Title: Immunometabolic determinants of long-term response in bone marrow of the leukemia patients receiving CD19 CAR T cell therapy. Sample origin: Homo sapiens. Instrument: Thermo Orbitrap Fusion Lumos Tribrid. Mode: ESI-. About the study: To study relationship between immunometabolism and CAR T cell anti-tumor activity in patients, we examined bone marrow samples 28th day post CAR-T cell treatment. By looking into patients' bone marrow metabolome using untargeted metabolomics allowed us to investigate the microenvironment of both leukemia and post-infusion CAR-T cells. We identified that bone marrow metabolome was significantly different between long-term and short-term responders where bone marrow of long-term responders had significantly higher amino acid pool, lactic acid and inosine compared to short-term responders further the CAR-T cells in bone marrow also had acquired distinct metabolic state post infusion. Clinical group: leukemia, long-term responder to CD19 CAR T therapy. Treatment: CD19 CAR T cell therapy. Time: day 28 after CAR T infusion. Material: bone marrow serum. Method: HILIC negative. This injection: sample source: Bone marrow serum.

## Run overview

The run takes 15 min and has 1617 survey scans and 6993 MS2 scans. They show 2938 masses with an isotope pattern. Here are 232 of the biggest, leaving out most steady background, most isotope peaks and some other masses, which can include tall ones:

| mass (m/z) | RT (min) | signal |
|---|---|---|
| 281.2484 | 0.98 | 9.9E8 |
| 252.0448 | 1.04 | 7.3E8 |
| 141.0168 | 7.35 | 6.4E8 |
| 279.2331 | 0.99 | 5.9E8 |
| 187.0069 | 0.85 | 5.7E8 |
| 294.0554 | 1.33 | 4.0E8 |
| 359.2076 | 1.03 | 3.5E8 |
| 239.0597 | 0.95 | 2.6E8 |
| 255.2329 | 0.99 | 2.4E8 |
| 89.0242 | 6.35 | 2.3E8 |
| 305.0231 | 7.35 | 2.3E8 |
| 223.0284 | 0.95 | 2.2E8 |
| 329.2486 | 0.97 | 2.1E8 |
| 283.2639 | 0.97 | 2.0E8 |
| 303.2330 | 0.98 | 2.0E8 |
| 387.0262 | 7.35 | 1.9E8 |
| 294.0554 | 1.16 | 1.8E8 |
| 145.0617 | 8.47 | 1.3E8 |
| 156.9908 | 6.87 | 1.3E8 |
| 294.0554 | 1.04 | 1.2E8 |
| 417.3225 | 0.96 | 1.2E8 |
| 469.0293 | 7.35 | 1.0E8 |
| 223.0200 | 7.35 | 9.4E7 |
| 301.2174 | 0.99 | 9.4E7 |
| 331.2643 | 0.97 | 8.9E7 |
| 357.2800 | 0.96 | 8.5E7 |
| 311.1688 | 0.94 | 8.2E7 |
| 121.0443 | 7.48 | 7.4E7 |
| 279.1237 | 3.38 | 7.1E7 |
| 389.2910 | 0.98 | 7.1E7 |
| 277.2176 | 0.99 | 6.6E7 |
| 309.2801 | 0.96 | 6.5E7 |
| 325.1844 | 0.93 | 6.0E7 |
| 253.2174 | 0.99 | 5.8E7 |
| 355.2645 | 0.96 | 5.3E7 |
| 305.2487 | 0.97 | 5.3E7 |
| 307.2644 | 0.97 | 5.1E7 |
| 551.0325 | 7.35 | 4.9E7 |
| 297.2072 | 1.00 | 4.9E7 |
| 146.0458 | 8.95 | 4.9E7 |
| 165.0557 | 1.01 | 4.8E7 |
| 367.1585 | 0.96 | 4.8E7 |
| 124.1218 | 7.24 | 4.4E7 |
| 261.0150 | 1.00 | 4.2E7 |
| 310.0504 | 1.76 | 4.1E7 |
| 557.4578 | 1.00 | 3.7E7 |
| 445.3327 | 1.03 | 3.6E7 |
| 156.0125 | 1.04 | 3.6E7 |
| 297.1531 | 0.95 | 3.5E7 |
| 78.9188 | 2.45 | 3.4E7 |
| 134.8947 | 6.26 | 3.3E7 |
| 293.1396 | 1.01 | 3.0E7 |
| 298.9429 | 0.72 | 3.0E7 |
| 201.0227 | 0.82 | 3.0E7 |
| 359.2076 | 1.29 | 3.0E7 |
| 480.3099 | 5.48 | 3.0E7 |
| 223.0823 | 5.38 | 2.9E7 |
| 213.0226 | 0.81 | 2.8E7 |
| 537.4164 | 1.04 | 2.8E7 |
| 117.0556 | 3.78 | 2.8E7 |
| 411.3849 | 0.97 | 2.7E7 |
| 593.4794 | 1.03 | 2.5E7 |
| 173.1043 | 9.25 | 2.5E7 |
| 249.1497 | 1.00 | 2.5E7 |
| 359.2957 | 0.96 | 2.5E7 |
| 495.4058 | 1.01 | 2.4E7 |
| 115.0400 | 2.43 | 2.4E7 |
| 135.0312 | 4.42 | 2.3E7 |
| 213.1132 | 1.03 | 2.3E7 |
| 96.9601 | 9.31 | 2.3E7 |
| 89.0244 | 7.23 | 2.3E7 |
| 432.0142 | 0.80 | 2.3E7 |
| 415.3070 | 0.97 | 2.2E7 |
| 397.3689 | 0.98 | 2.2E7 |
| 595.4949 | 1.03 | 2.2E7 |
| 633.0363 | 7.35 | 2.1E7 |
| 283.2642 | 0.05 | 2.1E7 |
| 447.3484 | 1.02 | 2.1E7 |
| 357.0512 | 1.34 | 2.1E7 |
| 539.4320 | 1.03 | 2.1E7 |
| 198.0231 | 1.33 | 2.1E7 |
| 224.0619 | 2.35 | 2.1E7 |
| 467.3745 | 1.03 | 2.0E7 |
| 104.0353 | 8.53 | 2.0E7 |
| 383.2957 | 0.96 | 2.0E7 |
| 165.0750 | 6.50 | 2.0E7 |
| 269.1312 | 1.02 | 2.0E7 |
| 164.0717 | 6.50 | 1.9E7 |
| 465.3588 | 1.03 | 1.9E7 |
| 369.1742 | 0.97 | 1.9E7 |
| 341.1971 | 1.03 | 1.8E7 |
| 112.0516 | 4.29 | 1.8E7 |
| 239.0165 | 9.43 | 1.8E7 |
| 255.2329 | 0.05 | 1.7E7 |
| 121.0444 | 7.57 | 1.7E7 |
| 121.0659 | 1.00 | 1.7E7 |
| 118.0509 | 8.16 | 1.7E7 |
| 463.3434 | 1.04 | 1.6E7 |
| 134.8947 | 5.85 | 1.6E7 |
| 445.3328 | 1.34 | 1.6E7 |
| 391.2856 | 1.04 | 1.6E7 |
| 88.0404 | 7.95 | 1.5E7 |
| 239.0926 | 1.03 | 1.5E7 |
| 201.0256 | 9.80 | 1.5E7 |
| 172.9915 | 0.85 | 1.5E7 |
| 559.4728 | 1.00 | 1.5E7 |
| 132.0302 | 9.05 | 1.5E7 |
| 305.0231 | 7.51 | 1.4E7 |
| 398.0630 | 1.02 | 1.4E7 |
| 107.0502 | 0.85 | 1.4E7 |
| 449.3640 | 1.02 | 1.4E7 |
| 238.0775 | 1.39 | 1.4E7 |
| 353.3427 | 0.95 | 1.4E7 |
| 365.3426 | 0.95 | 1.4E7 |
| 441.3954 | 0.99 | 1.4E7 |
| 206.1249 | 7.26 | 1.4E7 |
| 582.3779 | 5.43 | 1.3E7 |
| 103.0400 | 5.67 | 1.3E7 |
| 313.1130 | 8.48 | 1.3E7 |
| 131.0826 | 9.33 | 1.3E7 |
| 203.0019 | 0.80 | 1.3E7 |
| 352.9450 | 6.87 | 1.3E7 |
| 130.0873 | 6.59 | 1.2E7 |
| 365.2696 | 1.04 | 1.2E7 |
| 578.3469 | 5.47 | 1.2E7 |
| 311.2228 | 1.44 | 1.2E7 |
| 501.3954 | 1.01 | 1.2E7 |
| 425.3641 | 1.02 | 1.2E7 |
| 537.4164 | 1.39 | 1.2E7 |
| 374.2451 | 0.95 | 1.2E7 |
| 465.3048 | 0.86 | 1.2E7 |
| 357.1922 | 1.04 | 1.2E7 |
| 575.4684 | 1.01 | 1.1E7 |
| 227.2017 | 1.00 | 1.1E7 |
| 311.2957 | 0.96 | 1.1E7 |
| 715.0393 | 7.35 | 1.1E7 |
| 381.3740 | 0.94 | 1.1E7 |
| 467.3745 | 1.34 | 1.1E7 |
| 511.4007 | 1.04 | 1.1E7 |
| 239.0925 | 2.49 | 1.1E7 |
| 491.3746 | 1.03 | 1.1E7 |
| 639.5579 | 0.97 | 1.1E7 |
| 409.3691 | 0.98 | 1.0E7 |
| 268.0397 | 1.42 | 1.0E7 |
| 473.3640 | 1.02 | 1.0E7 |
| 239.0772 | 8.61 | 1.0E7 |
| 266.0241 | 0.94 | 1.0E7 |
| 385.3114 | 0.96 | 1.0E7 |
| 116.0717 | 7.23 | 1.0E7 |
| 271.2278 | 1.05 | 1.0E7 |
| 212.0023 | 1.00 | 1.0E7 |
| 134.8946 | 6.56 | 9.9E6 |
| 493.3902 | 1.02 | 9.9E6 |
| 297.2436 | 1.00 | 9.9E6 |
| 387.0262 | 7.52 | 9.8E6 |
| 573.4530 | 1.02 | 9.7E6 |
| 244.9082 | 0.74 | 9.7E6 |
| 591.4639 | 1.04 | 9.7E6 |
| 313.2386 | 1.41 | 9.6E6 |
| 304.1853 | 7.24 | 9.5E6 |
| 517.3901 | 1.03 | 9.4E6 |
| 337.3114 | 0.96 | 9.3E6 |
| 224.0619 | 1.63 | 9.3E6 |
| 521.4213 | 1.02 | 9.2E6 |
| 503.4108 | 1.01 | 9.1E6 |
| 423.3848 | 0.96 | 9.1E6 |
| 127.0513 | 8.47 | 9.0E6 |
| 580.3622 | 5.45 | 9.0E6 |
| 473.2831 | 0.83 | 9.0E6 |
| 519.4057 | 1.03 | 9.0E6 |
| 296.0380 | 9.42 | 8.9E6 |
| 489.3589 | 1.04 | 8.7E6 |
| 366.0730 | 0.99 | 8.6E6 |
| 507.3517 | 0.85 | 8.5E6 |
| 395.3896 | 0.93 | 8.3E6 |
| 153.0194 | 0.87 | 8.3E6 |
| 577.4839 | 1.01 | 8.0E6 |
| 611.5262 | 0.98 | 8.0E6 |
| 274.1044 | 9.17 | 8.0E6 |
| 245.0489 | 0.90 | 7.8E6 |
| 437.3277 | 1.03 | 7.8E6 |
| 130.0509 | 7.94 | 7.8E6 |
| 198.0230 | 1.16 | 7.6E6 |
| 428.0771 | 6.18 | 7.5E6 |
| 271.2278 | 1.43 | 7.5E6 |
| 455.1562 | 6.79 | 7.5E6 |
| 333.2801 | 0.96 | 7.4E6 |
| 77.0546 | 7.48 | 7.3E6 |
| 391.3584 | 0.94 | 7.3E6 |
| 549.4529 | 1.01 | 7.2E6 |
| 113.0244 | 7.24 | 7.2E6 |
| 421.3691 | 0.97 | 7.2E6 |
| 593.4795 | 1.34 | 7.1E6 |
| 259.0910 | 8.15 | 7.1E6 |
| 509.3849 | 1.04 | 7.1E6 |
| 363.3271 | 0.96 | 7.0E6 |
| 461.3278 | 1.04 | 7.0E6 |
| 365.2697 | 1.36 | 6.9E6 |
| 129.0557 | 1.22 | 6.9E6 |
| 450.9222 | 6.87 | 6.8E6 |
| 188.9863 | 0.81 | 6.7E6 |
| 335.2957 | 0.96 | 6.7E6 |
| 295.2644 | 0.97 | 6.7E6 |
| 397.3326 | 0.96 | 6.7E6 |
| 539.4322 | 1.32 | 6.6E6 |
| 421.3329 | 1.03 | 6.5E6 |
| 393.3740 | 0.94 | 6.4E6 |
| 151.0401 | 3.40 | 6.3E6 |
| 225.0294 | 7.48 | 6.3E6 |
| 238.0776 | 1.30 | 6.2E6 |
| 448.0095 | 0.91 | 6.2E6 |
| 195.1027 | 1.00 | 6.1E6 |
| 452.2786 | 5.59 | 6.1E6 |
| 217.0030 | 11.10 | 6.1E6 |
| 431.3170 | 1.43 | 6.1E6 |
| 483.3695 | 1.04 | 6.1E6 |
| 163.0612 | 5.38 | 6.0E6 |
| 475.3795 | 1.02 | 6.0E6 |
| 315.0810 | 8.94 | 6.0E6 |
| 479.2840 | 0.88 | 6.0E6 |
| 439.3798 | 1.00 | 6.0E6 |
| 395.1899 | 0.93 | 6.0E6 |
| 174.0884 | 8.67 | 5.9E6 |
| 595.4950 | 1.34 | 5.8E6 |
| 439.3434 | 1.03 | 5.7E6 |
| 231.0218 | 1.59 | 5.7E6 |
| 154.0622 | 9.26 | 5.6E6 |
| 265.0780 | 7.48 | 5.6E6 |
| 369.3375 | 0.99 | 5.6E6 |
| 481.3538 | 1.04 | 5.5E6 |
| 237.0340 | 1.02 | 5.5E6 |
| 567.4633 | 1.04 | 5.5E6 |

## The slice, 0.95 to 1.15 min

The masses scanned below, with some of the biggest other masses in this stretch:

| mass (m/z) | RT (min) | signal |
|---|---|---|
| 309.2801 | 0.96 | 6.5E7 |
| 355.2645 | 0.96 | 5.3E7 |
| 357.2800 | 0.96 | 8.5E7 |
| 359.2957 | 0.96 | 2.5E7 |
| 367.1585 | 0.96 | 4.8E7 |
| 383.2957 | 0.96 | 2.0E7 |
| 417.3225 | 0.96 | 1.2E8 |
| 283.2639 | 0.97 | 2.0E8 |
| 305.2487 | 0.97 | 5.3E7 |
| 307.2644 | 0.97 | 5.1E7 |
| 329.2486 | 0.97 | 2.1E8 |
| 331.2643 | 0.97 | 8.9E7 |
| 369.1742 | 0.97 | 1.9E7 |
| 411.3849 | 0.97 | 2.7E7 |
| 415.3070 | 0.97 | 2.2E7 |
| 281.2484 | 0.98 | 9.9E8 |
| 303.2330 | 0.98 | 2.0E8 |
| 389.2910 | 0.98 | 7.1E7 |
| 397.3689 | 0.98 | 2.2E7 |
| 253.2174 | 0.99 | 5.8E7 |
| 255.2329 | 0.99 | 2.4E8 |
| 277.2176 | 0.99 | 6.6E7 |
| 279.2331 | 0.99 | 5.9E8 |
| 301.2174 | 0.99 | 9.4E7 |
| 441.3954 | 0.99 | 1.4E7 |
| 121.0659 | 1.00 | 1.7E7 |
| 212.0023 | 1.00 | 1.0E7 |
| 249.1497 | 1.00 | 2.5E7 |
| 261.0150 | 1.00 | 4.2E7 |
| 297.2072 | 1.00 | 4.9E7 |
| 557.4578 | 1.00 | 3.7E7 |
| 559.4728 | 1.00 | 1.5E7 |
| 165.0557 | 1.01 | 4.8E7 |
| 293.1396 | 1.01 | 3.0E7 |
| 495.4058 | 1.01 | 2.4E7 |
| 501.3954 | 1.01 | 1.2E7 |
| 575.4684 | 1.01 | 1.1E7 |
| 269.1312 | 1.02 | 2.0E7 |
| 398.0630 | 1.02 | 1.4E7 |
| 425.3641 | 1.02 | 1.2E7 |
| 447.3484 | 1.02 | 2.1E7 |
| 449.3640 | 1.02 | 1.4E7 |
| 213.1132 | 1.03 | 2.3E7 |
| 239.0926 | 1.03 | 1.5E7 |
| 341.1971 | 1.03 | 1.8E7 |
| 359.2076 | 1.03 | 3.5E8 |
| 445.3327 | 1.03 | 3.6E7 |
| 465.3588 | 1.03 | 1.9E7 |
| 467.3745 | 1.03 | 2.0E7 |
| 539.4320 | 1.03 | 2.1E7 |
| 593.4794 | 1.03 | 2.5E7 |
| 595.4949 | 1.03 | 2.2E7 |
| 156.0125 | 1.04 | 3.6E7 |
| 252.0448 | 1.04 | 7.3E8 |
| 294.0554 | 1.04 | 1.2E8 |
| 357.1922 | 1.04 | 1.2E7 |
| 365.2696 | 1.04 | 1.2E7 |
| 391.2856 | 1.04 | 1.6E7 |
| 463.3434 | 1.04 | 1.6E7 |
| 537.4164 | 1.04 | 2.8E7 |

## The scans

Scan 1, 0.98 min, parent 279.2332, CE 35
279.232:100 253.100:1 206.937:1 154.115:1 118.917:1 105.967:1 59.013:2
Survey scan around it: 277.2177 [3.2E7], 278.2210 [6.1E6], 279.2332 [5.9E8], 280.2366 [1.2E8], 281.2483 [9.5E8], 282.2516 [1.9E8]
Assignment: Tentative composition C18H31O2-. A better scan would help confirm this.

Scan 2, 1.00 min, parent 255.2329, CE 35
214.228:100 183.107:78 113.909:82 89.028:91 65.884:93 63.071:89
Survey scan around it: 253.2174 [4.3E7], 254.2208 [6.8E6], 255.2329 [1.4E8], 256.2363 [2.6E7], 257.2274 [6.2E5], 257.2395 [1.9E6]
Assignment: Tentative composition C16H31O2-. Some main peaks are unassigned, so the spectrum may be mixed.

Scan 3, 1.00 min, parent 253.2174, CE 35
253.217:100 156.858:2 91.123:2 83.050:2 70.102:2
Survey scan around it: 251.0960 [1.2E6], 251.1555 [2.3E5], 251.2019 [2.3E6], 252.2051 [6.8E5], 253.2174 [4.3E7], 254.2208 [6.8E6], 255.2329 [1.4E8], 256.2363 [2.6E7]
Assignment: The ion is C16H29O2-. Possibly formed in the source.

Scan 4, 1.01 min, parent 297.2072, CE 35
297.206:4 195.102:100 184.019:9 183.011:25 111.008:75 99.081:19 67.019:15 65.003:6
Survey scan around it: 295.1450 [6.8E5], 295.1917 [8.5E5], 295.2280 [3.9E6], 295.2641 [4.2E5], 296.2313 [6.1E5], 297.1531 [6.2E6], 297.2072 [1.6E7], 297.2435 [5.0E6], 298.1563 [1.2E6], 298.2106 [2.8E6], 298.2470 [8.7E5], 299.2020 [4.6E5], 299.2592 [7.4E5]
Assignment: Ion C17H29O4-, likely [M-H]- of C17H30O4; structure open.
Ranked candidates for C17H30O4 [M-H]-:
  dihexyl 2-methylidenebutanedioate, C=C(CC(=O)OCCCCCC)C(=O)OCCCCCC: 0.20
  dihexyl pent-2-enedioate, CCCCCCOC(=O)C=CCC(=O)OCCCCCC: 0.04
  other: 0.76
Peaks:
  m/z 65.003 C4HO-
  m/z 67.019 C4H3O-
  m/z 99.081 C6H11O-
  m/z 111.008 C5H3O3-
  m/z 195.102 C11H15O3-
  m/z 297.206 C17H29O4- (precursor)

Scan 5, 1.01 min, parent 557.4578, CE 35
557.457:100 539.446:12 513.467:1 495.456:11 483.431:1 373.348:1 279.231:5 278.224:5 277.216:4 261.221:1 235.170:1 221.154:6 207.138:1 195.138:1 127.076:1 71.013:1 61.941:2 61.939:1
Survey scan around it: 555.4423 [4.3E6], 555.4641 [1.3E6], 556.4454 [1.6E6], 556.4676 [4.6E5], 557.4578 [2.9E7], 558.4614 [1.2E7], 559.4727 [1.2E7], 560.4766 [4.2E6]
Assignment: The ion is C36H61O4-. Likely class: Fatty Acyls.
Peaks:
  m/z 71.013 C3H3O2-
  m/z 127.076 C7H11O2-
  m/z 195.138 C12H19O2-
  m/z 207.138 C13H19O2-
  m/z 221.154 C14H21O2-
  m/z 235.170 C15H23O2-
  m/z 261.221 C18H29O-
  m/z 277.216 C18H29O2-
  m/z 278.224 C18H30O2-•
  m/z 279.231 C18H31O2-
  m/z 495.456 C35H59O- (CH2O3 lost)
  m/z 557.457 C36H61O4- (precursor)

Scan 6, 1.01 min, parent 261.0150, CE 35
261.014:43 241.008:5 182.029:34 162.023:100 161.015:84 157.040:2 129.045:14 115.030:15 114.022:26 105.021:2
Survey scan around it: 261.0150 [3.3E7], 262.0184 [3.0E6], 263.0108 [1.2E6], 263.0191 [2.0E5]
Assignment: [M-H]- of C9H8F2N2O3S; a weak lead is 6-(difluoromethoxy)-2-methylsulfonyl-1H-benzimidazole, CS(=O)(=O)c1nc2ccc(OC(F)F)cc2[nH]1 or something close to it.
Ranked candidates for C9H8F2N2O3S [M-H]-:
  6-(difluoromethoxy)-2-methylsulfonyl-1H-benzimidazole, CS(=O)(=O)c1nc2ccc(OC(F)F)cc2[nH]1: 0.41
  other: 0.59
Peaks:
  m/z 129.045 C8H5N2-
  m/z 182.029 C8H4F2N2O-•
  m/z 241.008 C9H6FN2O3S- (HF lost)
  m/z 261.014 C9H7F2N2O3S- (precursor)

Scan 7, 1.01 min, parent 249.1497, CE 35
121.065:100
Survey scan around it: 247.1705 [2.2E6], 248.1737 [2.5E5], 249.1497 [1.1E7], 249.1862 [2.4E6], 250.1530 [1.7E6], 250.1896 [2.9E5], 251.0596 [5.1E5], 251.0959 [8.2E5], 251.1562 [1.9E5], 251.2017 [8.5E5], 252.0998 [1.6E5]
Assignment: [M-H]- of C15H22O3; probably Gemfibrozil, Cc1ccc(C)c(OCCCC(C)(C)C(=O)O)c1 or a near isomer.
Ranked candidates for C15H22O3 [M-H]-:
  Gemfibrozil, Cc1ccc(C)c(OCCCC(C)(C)C(=O)O)c1: 0.30
  7-(2,5-dimethylphenoxy)heptanoic acid, Cc1ccc(C)c(OCCCCCCC(=O)O)c1: 0.06
  other: 0.64
Peaks:
  m/z 121.065 C8H9O-

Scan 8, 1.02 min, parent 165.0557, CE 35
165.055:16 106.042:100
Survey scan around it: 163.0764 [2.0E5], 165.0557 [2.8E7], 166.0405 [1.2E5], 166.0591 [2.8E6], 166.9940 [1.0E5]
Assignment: The ion is C9H9O3-. Possibly formed in the source.
Peaks:
  m/z 106.042 C7H6O-•
  m/z 165.055 C9H9O3- (precursor)

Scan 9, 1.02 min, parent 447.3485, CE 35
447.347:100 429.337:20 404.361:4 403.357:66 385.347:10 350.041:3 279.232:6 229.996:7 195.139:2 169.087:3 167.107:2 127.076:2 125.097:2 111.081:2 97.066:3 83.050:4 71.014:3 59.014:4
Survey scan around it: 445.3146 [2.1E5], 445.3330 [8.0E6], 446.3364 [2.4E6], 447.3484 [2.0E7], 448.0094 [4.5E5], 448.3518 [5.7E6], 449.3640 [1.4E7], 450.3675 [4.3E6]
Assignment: The ion is C28H47O4-. Likely class: Fatty Acyls.
Peaks:
  m/z 59.014 C2H3O2-
  m/z 71.014 C3H3O2-
  m/z 83.050 C5H7O-
  m/z 97.066 C6H9O-
  m/z 169.087 C9H13O3-
  m/z 279.232 C18H31O2-
  m/z 385.347 C27H45O- (CH2O3 lost)
  m/z 403.357 C27H47O2- (CO2 lost)
  m/z 447.347 C28H47O4- (precursor)

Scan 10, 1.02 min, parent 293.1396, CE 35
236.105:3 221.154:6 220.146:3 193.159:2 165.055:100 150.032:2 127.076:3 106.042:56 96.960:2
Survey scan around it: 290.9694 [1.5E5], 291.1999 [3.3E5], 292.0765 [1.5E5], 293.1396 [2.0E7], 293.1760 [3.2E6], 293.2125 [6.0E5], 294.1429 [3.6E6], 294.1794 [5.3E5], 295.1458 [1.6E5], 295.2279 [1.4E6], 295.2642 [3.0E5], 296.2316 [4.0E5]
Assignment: Ion C16H21O5-, likely [M-H]- of C16H22O5; structure open. Likely class: Benzene and substituted derivatives.
Peaks:
  m/z 106.042 C7H6O-•
  m/z 165.055 C9H9O3-
  m/z 221.154 C14H21O2- (C2O3 lost)

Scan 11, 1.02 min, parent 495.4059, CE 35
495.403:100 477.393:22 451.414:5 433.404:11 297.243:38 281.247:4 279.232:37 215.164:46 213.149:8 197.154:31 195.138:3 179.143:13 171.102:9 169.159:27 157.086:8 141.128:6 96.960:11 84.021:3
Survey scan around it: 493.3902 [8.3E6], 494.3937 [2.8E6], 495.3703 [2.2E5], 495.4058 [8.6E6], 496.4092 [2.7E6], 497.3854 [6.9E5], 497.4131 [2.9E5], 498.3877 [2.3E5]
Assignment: Ion C30H55O5-, likely [M-H]- of C30H56O5; structure open.
Peaks:
  m/z 141.128 C9H17O-
  m/z 157.086 C8H13O3-
  m/z 169.159 C11H21O-
  m/z 171.102 C9H15O3-
  m/z 179.143 C12H19O-
  m/z 195.138 C12H19O2-
  m/z 197.154 C12H21O2-
  m/z 213.149 C12H21O3-
  m/z 215.164 C12H23O3-
  m/z 279.232 C18H31O2-
  m/z 281.247 C18H33O2-
  m/z 297.243 C18H33O3-
  m/z 433.404 C29H53O2- (CH2O3 lost)
  m/z 451.414 C29H55O3- (CO2 lost)
  m/z 477.393 C30H53O4- (H2O lost)
  m/z 495.403 C30H55O5- (precursor)

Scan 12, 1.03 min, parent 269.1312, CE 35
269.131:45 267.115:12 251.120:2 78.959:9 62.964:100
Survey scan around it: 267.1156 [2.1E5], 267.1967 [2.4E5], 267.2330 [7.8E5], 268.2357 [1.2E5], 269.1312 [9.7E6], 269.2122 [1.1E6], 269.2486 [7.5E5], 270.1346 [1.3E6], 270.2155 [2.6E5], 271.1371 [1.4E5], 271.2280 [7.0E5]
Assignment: Ion C14H22O3P-, likely [M-H]- of C14H23O3P; structure open.
Ranked candidates for C14H23O3P [M-H]-:
  (2,4-ditert-butylphenyl) dihydrogen phosphite, CC(C)(C)c1ccc(OP(O)O)c(C(C)(C)C)c1: 0.06
  8-phenyloctyl dihydrogen phosphite, OP(O)OCCCCCCCCc1ccccc1: 0.05
  other: 0.89
Peaks:
  m/z 78.959 O3P-
  m/z 269.131 C14H22O3P- (precursor)

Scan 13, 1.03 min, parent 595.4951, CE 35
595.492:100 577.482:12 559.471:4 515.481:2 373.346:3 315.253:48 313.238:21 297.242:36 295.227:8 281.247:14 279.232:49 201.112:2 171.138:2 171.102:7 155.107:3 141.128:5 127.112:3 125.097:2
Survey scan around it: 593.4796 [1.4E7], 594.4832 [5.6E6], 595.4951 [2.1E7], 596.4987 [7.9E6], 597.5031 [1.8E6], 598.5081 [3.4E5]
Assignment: The ion is C36H67O6-. Likely class: Fatty Acyls.
Peaks:
  m/z 125.097 C8H13O-
  m/z 127.112 C8H15O-
  m/z 141.128 C9H17O-
  m/z 155.107 C9H15O2-
  m/z 171.102 C9H15O3-
  m/z 279.232 C18H31O2-
  m/z 281.247 C18H33O2-
  m/z 295.227 C18H31O3-
  m/z 297.242 C18H33O3-
  m/z 313.238 C18H33O4-
  m/z 315.253 C18H35O4-
  m/z 373.346 C26H45O-
  m/z 515.481 C35H63O2- (CH4O4 lost)
  m/z 559.471 C36H63O4- (2 H2O lost)
  m/z 577.482 C36H65O5- (H2O lost)
  m/z 595.492 C36H67O6- (precursor)

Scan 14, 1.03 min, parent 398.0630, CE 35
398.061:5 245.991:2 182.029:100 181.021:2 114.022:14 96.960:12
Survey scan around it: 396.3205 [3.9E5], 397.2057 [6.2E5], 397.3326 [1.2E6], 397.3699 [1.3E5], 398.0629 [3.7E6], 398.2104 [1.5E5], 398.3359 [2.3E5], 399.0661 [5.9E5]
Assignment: [M-H]- of C16H15F2N3O5S; a weak lead is COc1ccnc(CS(=O)(=O)c2nc3ccc(OC(F)F)cc3[nH]2)c1OC or something close to it. Likely class: Benzimidazoles.
Ranked candidates for C16H15F2N3O5S [M-H]-:
  COc1ccnc(CS(=O)(=O)c2nc3ccc(OC(F)F)cc3[nH]2)c1OC: 0.48
  other: 0.52
Peaks:
  m/z 96.960 HO4S-
  m/z 182.029 C5H9FNO3S-
  m/z 398.061 C16H14F2N3O5S- (precursor)

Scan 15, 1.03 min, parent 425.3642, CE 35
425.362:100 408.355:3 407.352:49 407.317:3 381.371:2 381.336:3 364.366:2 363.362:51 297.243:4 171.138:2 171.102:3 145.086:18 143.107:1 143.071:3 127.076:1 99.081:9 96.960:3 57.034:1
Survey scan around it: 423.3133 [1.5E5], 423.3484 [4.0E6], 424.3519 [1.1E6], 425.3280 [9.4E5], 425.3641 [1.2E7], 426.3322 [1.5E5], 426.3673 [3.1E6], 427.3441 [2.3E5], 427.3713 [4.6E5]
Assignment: Ion C26H49O4-, likely [M-H]- of C26H50O4; structure open.
Ranked candidates for C26H50O4 [M-H]-:
  Hexacosanedioate, O=C(O)CCCCCCCCCCCCCCCCCCCCCCCCC(=O)O: 0.23
  other: 0.77
Peaks:
  m/z 99.081 C6H11O-
  m/z 143.071 C7H11O3-
  m/z 145.086 C7H13O3-
  m/z 171.102 C9H15O3-
  m/z 171.138 C10H19O2-
  m/z 297.243 C18H33O3-
  m/z 363.362 C25H47O- (CH2O3 lost)
  m/z 381.336 C24H45O3- (C2H4O lost)
  m/z 407.352 C26H47O3- (H2O lost)
  m/z 425.362 C26H49O4- (precursor)

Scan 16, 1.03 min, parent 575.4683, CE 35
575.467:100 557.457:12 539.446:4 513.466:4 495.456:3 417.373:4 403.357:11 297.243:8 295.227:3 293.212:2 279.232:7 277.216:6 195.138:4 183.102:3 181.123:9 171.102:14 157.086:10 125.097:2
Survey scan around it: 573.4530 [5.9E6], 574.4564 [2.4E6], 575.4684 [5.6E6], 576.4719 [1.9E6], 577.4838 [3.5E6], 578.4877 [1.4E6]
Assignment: Ion C36H63O5-, likely [M-H]- of C36H64O5; structure open.
Peaks:
  m/z 125.097 C8H13O-
  m/z 157.086 C8H13O3-
  m/z 171.102 C9H15O3-
  m/z 181.123 C11H17O2-
  m/z 183.102 C10H15O3-
  m/z 195.138 C12H19O2-
  m/z 277.216 C18H29O2-
  m/z 279.232 C18H31O2-
  m/z 293.212 C18H29O3-
  m/z 295.227 C18H31O3-
  m/z 297.243 C18H33O3-
  m/z 403.357 C27H47O2-
  m/z 495.456 C35H59O- (CH4O4 lost)
  m/z 513.466 C35H61O2- (CH2O3 lost)
  m/z 575.467 C36H63O5- (precursor)

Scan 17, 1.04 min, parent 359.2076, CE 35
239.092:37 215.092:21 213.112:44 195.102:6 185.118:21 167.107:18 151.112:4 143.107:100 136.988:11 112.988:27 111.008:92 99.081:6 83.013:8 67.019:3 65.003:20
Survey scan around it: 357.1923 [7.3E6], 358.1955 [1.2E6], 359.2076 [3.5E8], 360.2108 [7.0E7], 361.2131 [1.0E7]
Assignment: Ion C18H31O7-, likely [M-H]- of C18H32O7; structure open. Likely class: Carboxylic acids and derivatives.
Ranked candidates for C18H32O7 [M-H]-:
  CCCCCCOC(=O)CC(O)(CC(=O)OCCCCCC)C(=O)O: 0.57
  5-hexoxy-3-hexoxycarbonyl-3-hydroxy-5-oxopentanoic acid, CCCCCCOC(=O)CC(O)(CC(=O)O)C(=O)OCCCCCC: 0.06
  other: 0.37
Peaks:
  m/z 65.003 C4HO-
  m/z 83.013 C4H3O2-
  m/z 99.081 C6H11O-
  m/z 111.008 C5H3O3-
  m/z 112.988 C4HO4-
  m/z 143.107 C8H15O2-
  m/z 167.107 C10H15O2-
  m/z 185.118 C10H17O3-
  m/z 195.102 C11H15O3-
  m/z 213.112 C11H17O4-
  m/z 215.092 C10H15O5-

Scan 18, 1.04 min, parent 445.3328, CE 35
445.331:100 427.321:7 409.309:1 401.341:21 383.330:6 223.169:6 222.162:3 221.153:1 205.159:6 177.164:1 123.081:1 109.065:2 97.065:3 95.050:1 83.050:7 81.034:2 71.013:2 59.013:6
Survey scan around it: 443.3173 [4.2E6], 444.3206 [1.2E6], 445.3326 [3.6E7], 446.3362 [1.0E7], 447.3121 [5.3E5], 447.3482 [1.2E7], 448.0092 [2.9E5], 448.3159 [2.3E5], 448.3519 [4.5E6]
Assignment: Ion C28H45O4-, likely [M-H]- of C28H46O4; structure open.
Peaks:
  m/z 59.013 C2H3O2-
  m/z 71.013 C3H3O2-
  m/z 81.034 C5H5O-
  m/z 83.050 C5H7O-
  m/z 95.050 C6H7O-
  m/z 97.065 C6H9O-
  m/z 109.065 C7H9O-
  m/z 123.081 C8H11O-
  m/z 177.164 C13H21-
  m/z 205.159 C14H21O-
  m/z 221.153 C14H21O2-
  m/z 222.162 C14H22O2-•
  m/z 223.169 C14H23O2-
  m/z 383.330 C27H43O- (CH2O3 lost)
  m/z 401.341 C27H45O2- (CO2 lost)
  m/z 409.309 C28H41O2- (2 H2O lost)
  m/z 427.321 C28H43O3- (H2O lost)
  m/z 445.331 C28H45O4- (precursor)

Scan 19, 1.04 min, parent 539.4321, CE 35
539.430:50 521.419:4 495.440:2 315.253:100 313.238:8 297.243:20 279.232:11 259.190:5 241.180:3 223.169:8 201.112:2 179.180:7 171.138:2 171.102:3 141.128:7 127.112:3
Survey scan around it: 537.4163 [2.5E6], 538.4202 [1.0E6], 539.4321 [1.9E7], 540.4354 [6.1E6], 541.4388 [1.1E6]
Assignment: Ion C32H59O6-, likely [M-H]- of C32H60O6; structure open.
Peaks:
  m/z 141.128 C9H17O-
  m/z 179.180 C13H23-
  m/z 223.169 C14H23O2-
  m/z 259.190 C14H27O4-
  m/z 279.232 C18H31O2-
  m/z 297.243 C18H33O3-
  m/z 313.238 C18H33O4-
  m/z 315.253 C18H35O4-
  m/z 521.419 C32H57O5- (H2O lost)
  m/z 539.430 C32H59O6- (precursor)

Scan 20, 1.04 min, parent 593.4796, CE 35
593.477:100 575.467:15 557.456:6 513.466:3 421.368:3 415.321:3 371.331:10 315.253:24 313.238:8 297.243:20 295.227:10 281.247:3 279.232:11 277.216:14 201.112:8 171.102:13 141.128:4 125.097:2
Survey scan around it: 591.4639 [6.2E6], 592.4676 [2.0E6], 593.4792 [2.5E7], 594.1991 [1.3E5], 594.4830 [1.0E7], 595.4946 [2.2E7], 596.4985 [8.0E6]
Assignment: Ion C36H65O6-, likely [M-H]- of C36H66O6; structure open.
Peaks:
  m/z 125.097 C8H13O-
  m/z 141.128 C9H17O-
  m/z 171.102 C9H15O3-
  m/z 201.112 C10H17O4-
  m/z 277.216 C18H29O2-
  m/z 279.232 C18H31O2-
  m/z 281.247 C18H33O2-
  m/z 295.227 C18H31O3-
  m/z 297.243 C18H33O3-
  m/z 313.238 C18H33O4-
  m/z 315.253 C18H35O4-
  m/z 371.331 C26H43O-
  m/z 421.368 C27H49O3-
  m/z 513.466 C35H61O2- (CH4O4 lost)
  m/z 557.456 C36H61O4- (2 H2O lost)
  m/z 575.467 C36H63O5- (H2O lost)
  m/z 593.477 C36H65O6- (precursor)

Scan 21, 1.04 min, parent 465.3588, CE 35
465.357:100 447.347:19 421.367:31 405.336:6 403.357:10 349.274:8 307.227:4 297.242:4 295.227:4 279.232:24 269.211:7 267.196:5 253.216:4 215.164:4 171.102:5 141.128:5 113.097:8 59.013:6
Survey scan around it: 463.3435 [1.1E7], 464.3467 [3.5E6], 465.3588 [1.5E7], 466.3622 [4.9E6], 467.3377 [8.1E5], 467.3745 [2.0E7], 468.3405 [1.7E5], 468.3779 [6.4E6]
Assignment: The ion is C28H49O5-.
Peaks:
  m/z 59.013 C2H3O2-
  m/z 113.097 C7H13O-
  m/z 141.128 C9H17O-
  m/z 171.102 C9H15O3-
  m/z 215.164 C12H23O3-
  m/z 253.216 C16H29O2-
  m/z 267.196 C16H27O3-
  m/z 269.211 C16H29O3-
  m/z 279.232 C18H31O2-
  m/z 295.227 C18H31O3-
  m/z 297.242 C18H33O3-
  m/z 307.227 C19H31O3-
  m/z 349.274 C22H37O3-
  m/z 403.357 C27H47O2- (CH2O3 lost)
  m/z 405.336 C26H45O3- (C2H4O2 lost)
  m/z 421.367 C27H49O3- (CO2 lost)
  m/z 447.347 C28H47O4- (H2O lost)
  m/z 465.357 C28H49O5- (precursor)

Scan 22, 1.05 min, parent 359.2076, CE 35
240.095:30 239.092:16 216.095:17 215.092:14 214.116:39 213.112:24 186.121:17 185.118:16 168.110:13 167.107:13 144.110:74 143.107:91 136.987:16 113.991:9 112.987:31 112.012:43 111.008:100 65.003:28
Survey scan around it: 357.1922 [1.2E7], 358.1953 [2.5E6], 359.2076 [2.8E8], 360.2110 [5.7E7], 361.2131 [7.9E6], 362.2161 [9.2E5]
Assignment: [M-H]- of C18H32O7; a weak lead is CCCCCCOC(=O)CC(O)(CC(=O)OCCCCCC)C(=O)O or something close to it. Likely class: Carboxylic acids and derivatives.
Ranked candidates for C18H32O7 [M-H]-:
  CCCCCCOC(=O)CC(O)(CC(=O)OCCCCCC)C(=O)O: 0.29
  5-hexoxy-3-hexoxycarbonyl-3-hydroxy-5-oxopentanoic acid, CCCCCCOC(=O)CC(O)(CC(=O)O)C(=O)OCCCCCC: 0.03
  other: 0.68
Peaks:
  m/z 65.003 C4HO-
  m/z 111.008 C5H3O3-
  m/z 112.987 C4HO4-
  m/z 143.107 C8H15O2-
  m/z 167.107 C10H15O2-
  m/z 185.118 C10H17O3-
  m/z 213.112 C11H17O4-
  m/z 215.092 C10H15O5-

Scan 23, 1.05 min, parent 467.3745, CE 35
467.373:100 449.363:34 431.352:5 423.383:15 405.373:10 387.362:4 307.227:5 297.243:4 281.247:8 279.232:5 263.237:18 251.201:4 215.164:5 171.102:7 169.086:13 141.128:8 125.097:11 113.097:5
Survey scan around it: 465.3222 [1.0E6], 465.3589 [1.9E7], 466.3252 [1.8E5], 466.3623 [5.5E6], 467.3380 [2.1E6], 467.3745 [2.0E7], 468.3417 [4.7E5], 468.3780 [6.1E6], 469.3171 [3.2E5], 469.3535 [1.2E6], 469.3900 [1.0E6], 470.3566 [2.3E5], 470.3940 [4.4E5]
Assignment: Ion C28H51O5-, likely [M-H]- of C28H52O5; structure open.
Peaks:
  m/z 113.097 C7H13O-
  m/z 125.097 C8H13O-
  m/z 141.128 C9H17O-
  m/z 169.086 C9H13O3-
  m/z 171.102 C9H15O3-
  m/z 215.164 C12H23O3-
  m/z 251.201 C16H27O2-
  m/z 263.237 C18H31O-
  m/z 279.232 C18H31O2-
  m/z 281.247 C18H33O2-
  m/z 297.243 C18H33O3-
  m/z 307.227 C19H31O3-
  m/z 387.362 C27H47O- (CH4O4 lost)
  m/z 405.373 C27H49O2- (CH2O3 lost)
  m/z 423.383 C27H51O3- (CO2 lost)
  m/z 431.352 C28H47O3- (2 H2O lost)
  m/z 449.363 C28H49O4- (H2O lost)
  m/z 467.373 C28H51O5- (precursor)

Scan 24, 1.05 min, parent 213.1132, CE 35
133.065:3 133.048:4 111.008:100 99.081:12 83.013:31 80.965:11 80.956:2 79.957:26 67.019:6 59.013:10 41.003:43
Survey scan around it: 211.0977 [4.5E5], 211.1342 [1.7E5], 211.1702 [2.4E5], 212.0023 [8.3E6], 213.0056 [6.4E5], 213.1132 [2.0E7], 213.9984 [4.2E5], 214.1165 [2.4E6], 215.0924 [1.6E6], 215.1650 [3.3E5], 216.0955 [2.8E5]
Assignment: Comes out with scan 22, whose fragments include this mass, so it may be a piece broken off in the ion source. Going by this scan only: The ion is C11H17O4-. Possibly formed in the source.
Peaks:
  m/z 41.003 C2HO-
  m/z 59.013 C2H3O2-
  m/z 67.019 C4H3O-
  m/z 83.013 C4H3O2-
  m/z 99.081 C6H11O-
  m/z 111.008 C5H3O3-

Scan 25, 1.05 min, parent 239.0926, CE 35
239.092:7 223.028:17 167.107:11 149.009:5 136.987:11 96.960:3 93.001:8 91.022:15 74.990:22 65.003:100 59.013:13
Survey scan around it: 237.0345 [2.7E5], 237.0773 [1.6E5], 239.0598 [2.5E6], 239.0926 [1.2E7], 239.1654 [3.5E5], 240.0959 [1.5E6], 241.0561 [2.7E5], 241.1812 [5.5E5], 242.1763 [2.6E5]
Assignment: Ion C12H15O5-, likely [M-H]- of C12H16O5; structure open.
Peaks:
  m/z 59.013 C2H3O2-
  m/z 65.003 C4HO-
  m/z 167.107 C10H15O2- (C2O3 lost)
  m/z 239.092 C12H15O5- (precursor)

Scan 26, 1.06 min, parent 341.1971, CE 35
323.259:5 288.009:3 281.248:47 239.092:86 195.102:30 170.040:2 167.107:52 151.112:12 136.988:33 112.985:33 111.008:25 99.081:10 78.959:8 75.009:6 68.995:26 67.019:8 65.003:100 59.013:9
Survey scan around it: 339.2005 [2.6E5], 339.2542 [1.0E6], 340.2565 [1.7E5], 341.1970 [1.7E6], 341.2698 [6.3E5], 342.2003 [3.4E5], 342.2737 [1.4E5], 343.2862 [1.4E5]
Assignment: Ion C18H29O6-, likely [M-H]- of C18H30O6; structure open.
Ranked candidates for C18H30O6 [M-H]-:
  CCCCCCOC(=O)C=C(CC(=O)OCCCCCC)C(=O)O (in silico): 0.10
  other: 0.90
Peaks:
  m/z 59.013 C2H3O2-
  m/z 65.003 C4HO-
  m/z 67.019 C4H3O-
  m/z 75.009 C2H3O3-
  m/z 99.081 C6H11O-
  m/z 111.008 C5H3O3-
  m/z 151.112 C10H15O-
  m/z 167.107 C10H15O2-
  m/z 195.102 C11H15O3-
  m/z 239.092 C12H15O5-

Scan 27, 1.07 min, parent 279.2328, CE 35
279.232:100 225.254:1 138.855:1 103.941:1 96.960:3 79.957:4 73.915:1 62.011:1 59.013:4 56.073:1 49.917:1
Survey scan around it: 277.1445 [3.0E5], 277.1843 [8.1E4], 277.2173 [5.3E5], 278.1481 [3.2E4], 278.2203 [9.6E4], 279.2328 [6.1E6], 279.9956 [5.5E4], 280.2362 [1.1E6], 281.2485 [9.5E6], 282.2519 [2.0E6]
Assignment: Tentative composition C18H31O2-.

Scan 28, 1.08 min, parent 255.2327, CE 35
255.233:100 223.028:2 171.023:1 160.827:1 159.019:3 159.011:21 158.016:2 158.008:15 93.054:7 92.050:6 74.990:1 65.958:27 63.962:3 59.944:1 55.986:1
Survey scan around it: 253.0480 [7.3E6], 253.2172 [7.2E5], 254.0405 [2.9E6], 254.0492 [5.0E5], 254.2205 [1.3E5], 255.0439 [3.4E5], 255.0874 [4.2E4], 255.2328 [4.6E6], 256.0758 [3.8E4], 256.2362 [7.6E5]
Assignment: The ion is C16H31O2-.

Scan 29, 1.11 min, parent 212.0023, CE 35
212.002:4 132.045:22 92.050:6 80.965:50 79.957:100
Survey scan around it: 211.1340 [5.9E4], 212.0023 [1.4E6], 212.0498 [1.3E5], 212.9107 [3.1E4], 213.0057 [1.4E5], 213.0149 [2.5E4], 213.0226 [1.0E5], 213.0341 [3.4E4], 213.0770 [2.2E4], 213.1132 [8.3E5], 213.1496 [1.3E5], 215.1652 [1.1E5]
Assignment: Ion C8H6NO4S-, likely [M-H]- of C8H7NO4S; structure open. Likely class: Organic sulfuric acids and derivatives.
Peaks:
  m/z 80.965 HO3S-
  m/z 92.050 C6H6N-
  m/z 132.045 C8H6NO- (SO3 lost)
  m/z 212.002 C8H6NO4S- (precursor)

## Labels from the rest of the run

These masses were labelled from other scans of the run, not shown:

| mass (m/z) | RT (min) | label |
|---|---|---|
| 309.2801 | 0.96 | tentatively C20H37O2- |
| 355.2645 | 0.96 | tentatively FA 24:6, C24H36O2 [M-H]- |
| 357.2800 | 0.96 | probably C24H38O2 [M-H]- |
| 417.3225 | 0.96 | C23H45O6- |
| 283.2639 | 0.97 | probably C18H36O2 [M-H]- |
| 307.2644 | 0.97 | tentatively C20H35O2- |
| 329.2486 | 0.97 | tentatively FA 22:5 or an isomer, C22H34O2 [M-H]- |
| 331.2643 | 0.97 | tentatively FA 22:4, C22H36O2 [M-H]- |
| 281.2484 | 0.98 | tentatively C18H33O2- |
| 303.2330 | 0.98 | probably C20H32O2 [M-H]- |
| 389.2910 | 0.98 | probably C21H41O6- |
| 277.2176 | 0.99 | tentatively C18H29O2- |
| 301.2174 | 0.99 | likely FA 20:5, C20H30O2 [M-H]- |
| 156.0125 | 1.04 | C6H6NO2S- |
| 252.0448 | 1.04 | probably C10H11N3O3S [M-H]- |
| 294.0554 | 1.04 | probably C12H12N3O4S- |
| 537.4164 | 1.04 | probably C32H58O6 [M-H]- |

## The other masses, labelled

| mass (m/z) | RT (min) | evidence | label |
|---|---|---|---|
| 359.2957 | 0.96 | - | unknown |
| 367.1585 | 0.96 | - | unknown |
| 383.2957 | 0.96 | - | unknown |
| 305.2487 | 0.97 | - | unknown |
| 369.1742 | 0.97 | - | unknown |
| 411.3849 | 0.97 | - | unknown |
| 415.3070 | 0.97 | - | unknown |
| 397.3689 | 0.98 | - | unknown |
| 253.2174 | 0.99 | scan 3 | probably C16H29O2- |
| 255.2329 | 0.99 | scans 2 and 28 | tentatively C16H31O2- (the spectrum may be mixed) |
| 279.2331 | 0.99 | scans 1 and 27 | tentatively C18H31O2- |
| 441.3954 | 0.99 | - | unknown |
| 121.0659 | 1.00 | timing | probably an in-source fragment of the molecule that gives 249.1497 (likely Gemfibrozil or an isomer) |
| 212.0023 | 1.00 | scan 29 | probably C8H7NO4S [M-H]- |
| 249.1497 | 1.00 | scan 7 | likely Gemfibrozil or an isomer, C15H22O3 [M-H]- |
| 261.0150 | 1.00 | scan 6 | tentatively 6-(difluoromethoxy)-2-methylsulfonyl-1H-benzimidazole or an isomer, C9H8F2N2O3S [M-H]- |
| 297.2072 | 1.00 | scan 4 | probably C17H30O4 [M-H]- |
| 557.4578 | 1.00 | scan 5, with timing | probably [M-H-H2O]- of the molecule that gives 575.4684 (C36H64O5) |
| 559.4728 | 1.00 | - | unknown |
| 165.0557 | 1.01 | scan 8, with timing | C9H9O3-, probably an in-source fragment of the molecule that gives 293.1396 (C16H22O5) |
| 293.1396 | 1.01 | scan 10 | probably C16H22O5 [M-H]- |
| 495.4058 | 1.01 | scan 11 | probably C30H56O5 [M-H]- |
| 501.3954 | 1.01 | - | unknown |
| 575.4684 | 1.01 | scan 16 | probably C36H64O5 [M-H]- |
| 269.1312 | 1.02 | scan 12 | probably C14H23O3P [M-H]- |
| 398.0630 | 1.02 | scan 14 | tentatively COc1ccnc(CS(=O)(=O)c2nc3ccc(OC(F)F)cc3[nH]2)c1OC or an isomer, C16H15F2N3O5S [M-H]- |
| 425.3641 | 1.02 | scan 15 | probably C26H50O4 [M-H]- |
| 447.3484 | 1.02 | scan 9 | C28H47O4- |
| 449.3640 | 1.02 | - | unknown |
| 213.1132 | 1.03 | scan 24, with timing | C11H17O4-, probably an in-source fragment of the molecule that gives 359.2076 (tentatively CCCCCCOC(=O)CC(O)(CC(=O)OCCCCCC)C(=O)O or an isomer) |
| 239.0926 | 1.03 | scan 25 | probably C12H16O5 [M-H]- |
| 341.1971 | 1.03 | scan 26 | probably C18H30O6 [M-H]- |
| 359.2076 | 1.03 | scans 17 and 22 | tentatively CCCCCCOC(=O)CC(O)(CC(=O)OCCCCCC)C(=O)O or an isomer, C18H32O7 [M-H]- |
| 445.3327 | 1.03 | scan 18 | probably C28H46O4 [M-H]- |
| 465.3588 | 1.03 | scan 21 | C28H49O5- |
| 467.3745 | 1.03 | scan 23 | probably C28H52O5 [M-H]- |
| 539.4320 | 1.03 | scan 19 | probably C32H60O6 [M-H]- |
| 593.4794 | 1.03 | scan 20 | probably C36H66O6 [M-H]- |
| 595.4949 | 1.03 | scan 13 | C36H67O6- |
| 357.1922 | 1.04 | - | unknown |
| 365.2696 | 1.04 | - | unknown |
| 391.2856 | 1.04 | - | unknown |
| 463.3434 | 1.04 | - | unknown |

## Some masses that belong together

- At 1.00 min, 2 masses probably come from one molecule, likely Gemfibrozil or an isomer (C15H22O3): 249.1497 [M-H]- and 121.0659 fragment.
- At 1.01 min, 2 masses probably come from one molecule, C16H22O5: 293.1396 [M-H]- and 165.0557 fragment.
- At 1.01 min, 2 masses probably come from one molecule, C36H64O5: 575.4684 [M-H]- and 557.4578 [M-H-H2O]-.
- At 1.03 min, 2 masses probably come from one molecule, tentatively CCCCCCOC(=O)CC(O)(CC(=O)OCCCCCC)C(=O)O or an isomer (C18H32O7): 359.2076 [M-H]- and 213.1132 fragment.